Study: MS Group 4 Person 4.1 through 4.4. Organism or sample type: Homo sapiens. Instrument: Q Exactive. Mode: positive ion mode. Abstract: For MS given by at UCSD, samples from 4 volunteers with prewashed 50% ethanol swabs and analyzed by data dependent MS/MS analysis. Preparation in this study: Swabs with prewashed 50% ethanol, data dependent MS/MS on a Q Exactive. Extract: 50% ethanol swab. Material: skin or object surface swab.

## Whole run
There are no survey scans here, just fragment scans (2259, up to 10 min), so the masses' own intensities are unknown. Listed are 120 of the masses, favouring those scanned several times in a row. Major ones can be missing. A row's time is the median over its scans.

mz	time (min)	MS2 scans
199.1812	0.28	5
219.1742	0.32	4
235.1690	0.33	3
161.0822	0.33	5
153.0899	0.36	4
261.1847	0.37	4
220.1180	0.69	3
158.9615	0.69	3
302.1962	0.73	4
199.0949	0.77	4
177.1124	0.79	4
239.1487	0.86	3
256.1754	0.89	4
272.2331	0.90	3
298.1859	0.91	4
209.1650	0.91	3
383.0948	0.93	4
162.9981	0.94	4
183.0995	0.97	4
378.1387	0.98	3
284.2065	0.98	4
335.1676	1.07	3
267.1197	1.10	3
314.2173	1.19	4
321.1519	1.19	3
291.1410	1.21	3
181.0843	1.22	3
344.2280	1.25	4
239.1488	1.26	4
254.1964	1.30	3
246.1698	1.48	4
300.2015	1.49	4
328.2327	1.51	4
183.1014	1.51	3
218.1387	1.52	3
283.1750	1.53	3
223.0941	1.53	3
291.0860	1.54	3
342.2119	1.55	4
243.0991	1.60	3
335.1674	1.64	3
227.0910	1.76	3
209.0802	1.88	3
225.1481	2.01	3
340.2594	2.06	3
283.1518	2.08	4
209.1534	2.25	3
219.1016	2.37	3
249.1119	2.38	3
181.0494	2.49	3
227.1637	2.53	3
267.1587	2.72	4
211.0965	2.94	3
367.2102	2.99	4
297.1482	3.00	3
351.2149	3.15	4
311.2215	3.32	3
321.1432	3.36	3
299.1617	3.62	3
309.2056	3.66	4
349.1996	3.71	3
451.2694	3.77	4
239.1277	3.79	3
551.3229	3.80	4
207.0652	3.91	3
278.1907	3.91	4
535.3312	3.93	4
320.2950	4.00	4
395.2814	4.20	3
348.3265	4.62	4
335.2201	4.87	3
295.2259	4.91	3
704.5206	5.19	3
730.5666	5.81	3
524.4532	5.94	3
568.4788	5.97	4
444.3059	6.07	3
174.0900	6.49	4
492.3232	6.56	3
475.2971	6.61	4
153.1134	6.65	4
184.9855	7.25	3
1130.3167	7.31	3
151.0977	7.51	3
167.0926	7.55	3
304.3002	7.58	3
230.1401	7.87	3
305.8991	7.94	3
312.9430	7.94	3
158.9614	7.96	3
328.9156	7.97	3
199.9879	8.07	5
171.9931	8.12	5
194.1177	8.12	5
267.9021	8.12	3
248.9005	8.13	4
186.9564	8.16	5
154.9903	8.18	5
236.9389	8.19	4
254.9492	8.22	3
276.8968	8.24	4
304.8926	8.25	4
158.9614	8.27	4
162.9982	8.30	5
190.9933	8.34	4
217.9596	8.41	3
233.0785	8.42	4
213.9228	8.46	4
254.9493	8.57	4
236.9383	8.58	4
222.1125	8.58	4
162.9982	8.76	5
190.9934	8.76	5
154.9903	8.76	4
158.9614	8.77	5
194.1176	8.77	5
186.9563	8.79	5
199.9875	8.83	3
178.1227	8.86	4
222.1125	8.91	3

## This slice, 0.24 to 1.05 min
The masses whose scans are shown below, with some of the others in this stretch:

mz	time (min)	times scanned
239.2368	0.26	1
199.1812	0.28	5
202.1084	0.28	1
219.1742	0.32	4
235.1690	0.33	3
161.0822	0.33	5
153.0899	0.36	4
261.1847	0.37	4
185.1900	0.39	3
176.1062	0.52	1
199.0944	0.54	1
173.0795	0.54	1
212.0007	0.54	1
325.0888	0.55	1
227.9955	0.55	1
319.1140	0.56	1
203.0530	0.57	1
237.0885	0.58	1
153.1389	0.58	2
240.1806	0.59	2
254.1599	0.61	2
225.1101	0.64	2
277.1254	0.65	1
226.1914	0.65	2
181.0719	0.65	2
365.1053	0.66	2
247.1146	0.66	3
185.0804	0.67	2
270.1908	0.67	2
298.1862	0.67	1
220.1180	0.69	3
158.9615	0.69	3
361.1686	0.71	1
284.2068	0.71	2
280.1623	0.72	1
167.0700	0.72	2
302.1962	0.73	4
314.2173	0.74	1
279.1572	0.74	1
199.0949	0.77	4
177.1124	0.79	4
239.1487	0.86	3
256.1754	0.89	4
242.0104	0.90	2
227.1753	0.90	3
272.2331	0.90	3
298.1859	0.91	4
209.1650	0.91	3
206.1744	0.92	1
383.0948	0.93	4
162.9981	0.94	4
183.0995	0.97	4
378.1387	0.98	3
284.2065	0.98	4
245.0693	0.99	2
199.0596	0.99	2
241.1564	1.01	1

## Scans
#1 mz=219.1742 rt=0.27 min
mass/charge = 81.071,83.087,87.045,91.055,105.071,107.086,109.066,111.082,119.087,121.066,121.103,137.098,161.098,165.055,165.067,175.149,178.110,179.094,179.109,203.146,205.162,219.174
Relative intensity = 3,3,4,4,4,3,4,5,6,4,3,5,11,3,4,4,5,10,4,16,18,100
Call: Tentative composition C15H23O+.

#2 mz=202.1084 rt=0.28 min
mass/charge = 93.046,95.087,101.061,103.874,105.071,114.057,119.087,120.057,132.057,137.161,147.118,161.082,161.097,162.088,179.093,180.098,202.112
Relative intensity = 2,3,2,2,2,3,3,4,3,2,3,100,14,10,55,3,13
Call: Composition C10H12N5+; not identified further. A better scan would help confirm this. Confidence 0.97.
Fragment ions:
- 161.082 C8H9N4+

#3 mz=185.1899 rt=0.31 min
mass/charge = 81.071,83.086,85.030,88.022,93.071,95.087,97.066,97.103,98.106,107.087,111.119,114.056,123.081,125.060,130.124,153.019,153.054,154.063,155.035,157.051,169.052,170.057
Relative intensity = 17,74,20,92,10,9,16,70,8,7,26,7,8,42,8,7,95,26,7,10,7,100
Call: C12H25O+; most likely C12H24O as [M+H]+. No structure assigned. Some main peaks are unassigned, so the spectrum may be mixed.

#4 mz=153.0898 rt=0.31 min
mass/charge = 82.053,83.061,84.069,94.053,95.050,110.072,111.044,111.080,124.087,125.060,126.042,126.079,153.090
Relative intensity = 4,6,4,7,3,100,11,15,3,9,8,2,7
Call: C9H13O2+; most likely C9H12O2 as [M+H]+. No structure assigned.

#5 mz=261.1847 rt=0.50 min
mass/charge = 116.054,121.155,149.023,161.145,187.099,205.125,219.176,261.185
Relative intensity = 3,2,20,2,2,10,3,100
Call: Tentative composition C17H25O2+. The call may need more than this one scan.

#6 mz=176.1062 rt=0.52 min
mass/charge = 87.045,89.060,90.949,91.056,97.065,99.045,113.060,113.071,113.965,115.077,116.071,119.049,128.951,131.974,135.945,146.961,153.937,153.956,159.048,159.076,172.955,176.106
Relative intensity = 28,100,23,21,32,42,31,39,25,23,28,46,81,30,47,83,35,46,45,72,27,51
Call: Tentative composition C11H14NO+. A better scan would help confirm this. Some main peaks are unassigned, so the spectrum may be mixed.

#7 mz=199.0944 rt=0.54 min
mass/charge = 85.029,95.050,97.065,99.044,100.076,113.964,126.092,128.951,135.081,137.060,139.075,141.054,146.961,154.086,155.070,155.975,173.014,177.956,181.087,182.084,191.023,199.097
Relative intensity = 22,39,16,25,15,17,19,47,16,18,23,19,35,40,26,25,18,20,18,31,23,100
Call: Composition C10H15O4+; not identified further. Confidence 0.90.
Fragment ions:
- 199.097 C10H15O4+ (precursor)
- 181.087 C10H13O3+
- 155.070 C8H11O3+
- 141.054 C7H9O3+
- 139.075 C8H11O2+
- 137.060 C8H9O2+
- 135.081 C9H11O+
- 99.044 C5H7O2+
- 97.065 C6H9O+
- 95.050 C6H7O+
- 85.029 C4H5O2+

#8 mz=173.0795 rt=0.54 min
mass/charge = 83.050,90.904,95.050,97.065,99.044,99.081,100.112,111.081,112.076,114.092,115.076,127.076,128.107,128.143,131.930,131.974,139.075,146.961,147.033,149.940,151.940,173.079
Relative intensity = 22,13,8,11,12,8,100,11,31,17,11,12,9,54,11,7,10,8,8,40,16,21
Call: Small ions: 127.076 C7H11O2+, 115.076 C6H11O2+, 112.076 C6H10NO+, 111.081 C7H11O+, 99.081 C6H11O+, 99.044 C5H7O2+, 97.065 C6H9O+, 95.050 C6H7O+, 83.050 C5H7O+.

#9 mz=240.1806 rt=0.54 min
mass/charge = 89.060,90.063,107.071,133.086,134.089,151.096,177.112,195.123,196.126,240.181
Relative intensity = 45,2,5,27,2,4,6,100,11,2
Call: [M+NH4]+ of C10H22O5, probably 3,6,9,12-Tetraoxatetradecan-1-ol, CCOCCOCCOCCOCCO. Confidence 0.73. Class: Organooxygen compounds.
Possible structures for C10H22O5 [M+NH4]+ (probability):
- 3,6,9,12-Tetraoxatetradecan-1-ol, CCOCCOCCOCCOCCO, p=0.73
- not listed, p=0.27
Fragment ions:
- 240.181 C10H26NO5+ (precursor)
- 195.123 C8H19O5+
- 177.112 C8H17O4+
- 151.096 C6H15O4+ (piece *OCCOCCOCCO)
- 107.071 C4H11O3+ (piece *OCCOCCO)
- 89.060 C4H9O2+

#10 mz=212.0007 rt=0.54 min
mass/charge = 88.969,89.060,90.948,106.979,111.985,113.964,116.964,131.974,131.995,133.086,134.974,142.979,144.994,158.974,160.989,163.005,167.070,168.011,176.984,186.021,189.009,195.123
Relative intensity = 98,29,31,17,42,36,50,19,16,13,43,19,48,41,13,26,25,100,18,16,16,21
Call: Reads as iron adduct ion (FeC7H10NO3+). Confidence 0.93.

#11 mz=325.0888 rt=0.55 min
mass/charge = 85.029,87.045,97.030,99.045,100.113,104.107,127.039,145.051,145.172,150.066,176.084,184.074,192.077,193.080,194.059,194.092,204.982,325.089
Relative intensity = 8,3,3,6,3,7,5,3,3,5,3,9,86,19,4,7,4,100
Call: Tentative composition C13H18NaO8+. Confidence 0.85.
Fragment ions:
- 325.089 C13H18NaO8+ (precursor)
- 127.039 C6H7O3+
- 99.045 C5H7O2+
- 85.029 C4H5O2+

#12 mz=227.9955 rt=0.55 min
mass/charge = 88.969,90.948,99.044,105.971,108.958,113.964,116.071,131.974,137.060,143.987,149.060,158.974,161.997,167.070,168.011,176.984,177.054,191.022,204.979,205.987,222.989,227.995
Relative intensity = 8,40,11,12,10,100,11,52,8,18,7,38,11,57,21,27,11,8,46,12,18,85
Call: Reads as iron adduct ion (FeC7H10NO4+). Confidence 0.77.

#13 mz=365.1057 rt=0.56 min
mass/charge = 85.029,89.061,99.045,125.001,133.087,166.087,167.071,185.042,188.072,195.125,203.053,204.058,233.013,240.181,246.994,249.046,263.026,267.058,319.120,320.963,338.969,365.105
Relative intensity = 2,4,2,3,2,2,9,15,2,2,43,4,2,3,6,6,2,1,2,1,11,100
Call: C12H22NaO11+; most likely C12H22O11 as [M+Na]+. No structure assigned. Confidence 0.72.
Fragment ions:
- 365.105 C12H22NaO11+ (precursor)
- 203.053 C6H12NaO6+
- 185.042 C6H10NaO5+
- 167.071 C9H11O3+
- 85.029 C4H5O2+

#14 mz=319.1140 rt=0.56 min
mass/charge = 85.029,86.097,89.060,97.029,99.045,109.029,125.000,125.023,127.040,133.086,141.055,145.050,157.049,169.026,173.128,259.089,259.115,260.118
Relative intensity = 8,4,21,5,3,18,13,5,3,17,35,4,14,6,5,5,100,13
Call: C10H24O9P+; most likely C10H23O9P as [M+H]+. No structure assigned. Confidence 0.78.
Possible structures for C10H23O9P [M+H]+ (probability):
- O=P(O)(O)OCCOCCOCCOCCOCCO (in silico), p=0.21
- not listed, p=0.79
Fragment ions:
- 169.026 C4H10O5P+
- 157.049 C7H9O4+
- 145.050 C6H9O4+
- 141.055 C7H9O3+
- 125.023 C6H5O3+
- 125.000 C2H6O4P+
- 109.029 C6H5O2+
- 97.029 C5H5O2+
- 89.060 C4H9O2+
- 85.029 C4H5O2+

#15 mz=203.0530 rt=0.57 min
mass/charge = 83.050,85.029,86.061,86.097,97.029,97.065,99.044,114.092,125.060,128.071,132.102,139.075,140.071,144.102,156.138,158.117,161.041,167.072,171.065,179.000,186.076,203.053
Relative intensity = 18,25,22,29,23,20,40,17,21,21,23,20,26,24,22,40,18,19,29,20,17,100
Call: Unknown.

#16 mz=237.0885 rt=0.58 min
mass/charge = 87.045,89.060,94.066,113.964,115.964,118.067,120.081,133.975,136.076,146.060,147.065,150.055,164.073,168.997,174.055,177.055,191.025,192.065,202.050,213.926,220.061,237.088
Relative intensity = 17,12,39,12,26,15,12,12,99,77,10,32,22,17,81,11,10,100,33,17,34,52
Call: Reads as calcium adduct ion (CaC7H19NO5+). Confidence 0.56.

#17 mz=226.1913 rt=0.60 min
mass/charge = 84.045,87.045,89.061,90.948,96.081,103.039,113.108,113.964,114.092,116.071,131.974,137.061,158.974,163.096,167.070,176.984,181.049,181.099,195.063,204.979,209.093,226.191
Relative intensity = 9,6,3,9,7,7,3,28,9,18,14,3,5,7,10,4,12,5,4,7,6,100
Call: Tentative composition C12H24N3O+. The call may need more than this one scan.

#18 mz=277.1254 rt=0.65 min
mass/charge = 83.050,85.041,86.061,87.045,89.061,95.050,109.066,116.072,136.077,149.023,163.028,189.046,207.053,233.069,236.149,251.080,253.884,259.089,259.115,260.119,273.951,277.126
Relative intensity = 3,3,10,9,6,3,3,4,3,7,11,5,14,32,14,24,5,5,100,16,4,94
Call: Neutral losses: H2O to 259.115. Small ions: 87.045 C4H7O2+.

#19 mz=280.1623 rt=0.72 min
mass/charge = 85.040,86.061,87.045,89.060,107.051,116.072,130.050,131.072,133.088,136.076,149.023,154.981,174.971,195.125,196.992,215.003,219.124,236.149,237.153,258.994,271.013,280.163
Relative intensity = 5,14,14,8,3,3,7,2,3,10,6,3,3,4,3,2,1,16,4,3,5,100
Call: Small ions: 130.050 C5H8NO3+, 89.060 C4H9O2+, 87.045 C4H7O2+, 86.061 C4H8NO+, 85.040 C3H5N2O+. Commonly read as 89.060 (polyethylene glycol unit), though other structures fit.

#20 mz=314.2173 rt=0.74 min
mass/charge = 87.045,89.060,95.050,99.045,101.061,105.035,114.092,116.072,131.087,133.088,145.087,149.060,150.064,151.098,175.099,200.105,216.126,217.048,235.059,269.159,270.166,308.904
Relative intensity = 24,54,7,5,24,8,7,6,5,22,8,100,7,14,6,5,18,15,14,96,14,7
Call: Tentative composition C13H32NO7+. The call may need more than this one scan. Confidence 0.71.
Fragment ions:
- 269.159 C11H25O7+
- 149.060 C9H9O2+
- 99.045 C5H7O2+
- 89.060 C4H9O2+

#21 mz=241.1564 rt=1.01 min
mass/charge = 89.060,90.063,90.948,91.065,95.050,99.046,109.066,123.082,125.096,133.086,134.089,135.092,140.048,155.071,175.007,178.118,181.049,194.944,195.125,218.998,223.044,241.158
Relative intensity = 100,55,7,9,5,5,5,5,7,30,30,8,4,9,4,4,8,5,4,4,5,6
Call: Small ions: 155.071 C8H11O3+, 125.096 C8H13O+, 95.050 C6H7O+, 89.060 C4H9O2+. Commonly read as 89.060 (polyethylene glycol unit), though other structures fit.

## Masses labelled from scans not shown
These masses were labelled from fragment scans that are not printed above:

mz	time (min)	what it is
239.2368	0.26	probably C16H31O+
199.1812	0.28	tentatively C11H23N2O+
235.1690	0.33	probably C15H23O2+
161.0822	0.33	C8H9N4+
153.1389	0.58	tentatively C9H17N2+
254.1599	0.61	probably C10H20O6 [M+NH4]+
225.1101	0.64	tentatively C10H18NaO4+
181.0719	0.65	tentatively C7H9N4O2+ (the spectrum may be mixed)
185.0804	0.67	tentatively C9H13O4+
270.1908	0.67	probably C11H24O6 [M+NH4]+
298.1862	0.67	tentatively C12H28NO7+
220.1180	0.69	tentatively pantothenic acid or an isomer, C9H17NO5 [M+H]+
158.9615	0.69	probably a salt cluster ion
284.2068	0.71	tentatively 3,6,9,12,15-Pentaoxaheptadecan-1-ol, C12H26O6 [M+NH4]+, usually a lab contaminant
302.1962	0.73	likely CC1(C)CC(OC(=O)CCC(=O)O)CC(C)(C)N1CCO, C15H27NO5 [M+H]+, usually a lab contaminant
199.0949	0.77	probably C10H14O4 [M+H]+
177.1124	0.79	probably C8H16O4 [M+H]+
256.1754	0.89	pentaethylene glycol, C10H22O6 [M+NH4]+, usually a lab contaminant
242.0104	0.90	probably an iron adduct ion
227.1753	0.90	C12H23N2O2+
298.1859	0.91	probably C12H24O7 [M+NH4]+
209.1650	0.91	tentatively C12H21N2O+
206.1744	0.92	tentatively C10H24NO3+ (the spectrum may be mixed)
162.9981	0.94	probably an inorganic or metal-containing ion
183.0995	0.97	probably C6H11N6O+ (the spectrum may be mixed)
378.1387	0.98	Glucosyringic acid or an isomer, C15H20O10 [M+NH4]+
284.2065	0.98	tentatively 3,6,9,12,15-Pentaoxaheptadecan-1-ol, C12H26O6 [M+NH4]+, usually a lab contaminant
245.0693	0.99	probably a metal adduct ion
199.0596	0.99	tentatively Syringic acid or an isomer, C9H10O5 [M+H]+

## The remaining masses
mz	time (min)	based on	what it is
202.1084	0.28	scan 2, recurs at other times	probably C10H12N5+ (perhaps background, or a peak's tail)
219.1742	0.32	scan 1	tentatively C15H23O+
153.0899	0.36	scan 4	probably C9H12O2 [M+H]+
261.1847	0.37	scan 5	tentatively C17H25O2+
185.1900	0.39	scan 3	probably C12H24O [M+H]+ (the spectrum may be mixed)
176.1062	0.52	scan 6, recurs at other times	tentatively C11H14NO+ (the spectrum may be mixed) (perhaps background, or a peak's tail)
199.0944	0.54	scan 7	C10H15O4+
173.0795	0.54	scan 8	unknown
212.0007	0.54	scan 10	probably an iron adduct ion
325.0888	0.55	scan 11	tentatively C13H18NaO8+
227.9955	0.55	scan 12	probably an iron adduct ion
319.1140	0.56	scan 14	probably C10H23O9P [M+H]+
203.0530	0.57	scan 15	unknown
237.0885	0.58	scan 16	probably a calcium adduct ion
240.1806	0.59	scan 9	likely 3,6,9,12-Tetraoxatetradecan-1-ol, C10H22O5 [M+NH4]+, usually a lab contaminant
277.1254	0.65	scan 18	unknown
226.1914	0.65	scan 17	tentatively C12H24N3O+
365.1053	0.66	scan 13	probably C12H22O11 [M+Na]+
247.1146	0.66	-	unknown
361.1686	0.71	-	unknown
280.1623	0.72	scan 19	unknown
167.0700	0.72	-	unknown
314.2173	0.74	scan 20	tentatively C13H32NO7+
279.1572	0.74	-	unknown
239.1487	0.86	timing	probably [M+H]+ of the molecule that gives 256.1754 (pentaethylene glycol), usually a lab contaminant
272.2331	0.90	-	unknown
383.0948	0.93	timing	probably [M+Na]+ of the molecule that gives 378.1387 (Glucosyringic acid or an isomer)
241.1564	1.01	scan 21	unknown

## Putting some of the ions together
- At 0.89 min, 2 masses probably come from one molecule, pentaethylene glycol (C10H22O6), usually a lab contaminant: 256.1754 [M+NH4]+ and 239.1487 [M+H]+.
- At 0.98 min, 2 masses probably come from one molecule, Glucosyringic acid or an isomer (C15H20O10): 378.1387 [M+NH4]+ and 383.0948 [M+Na]+.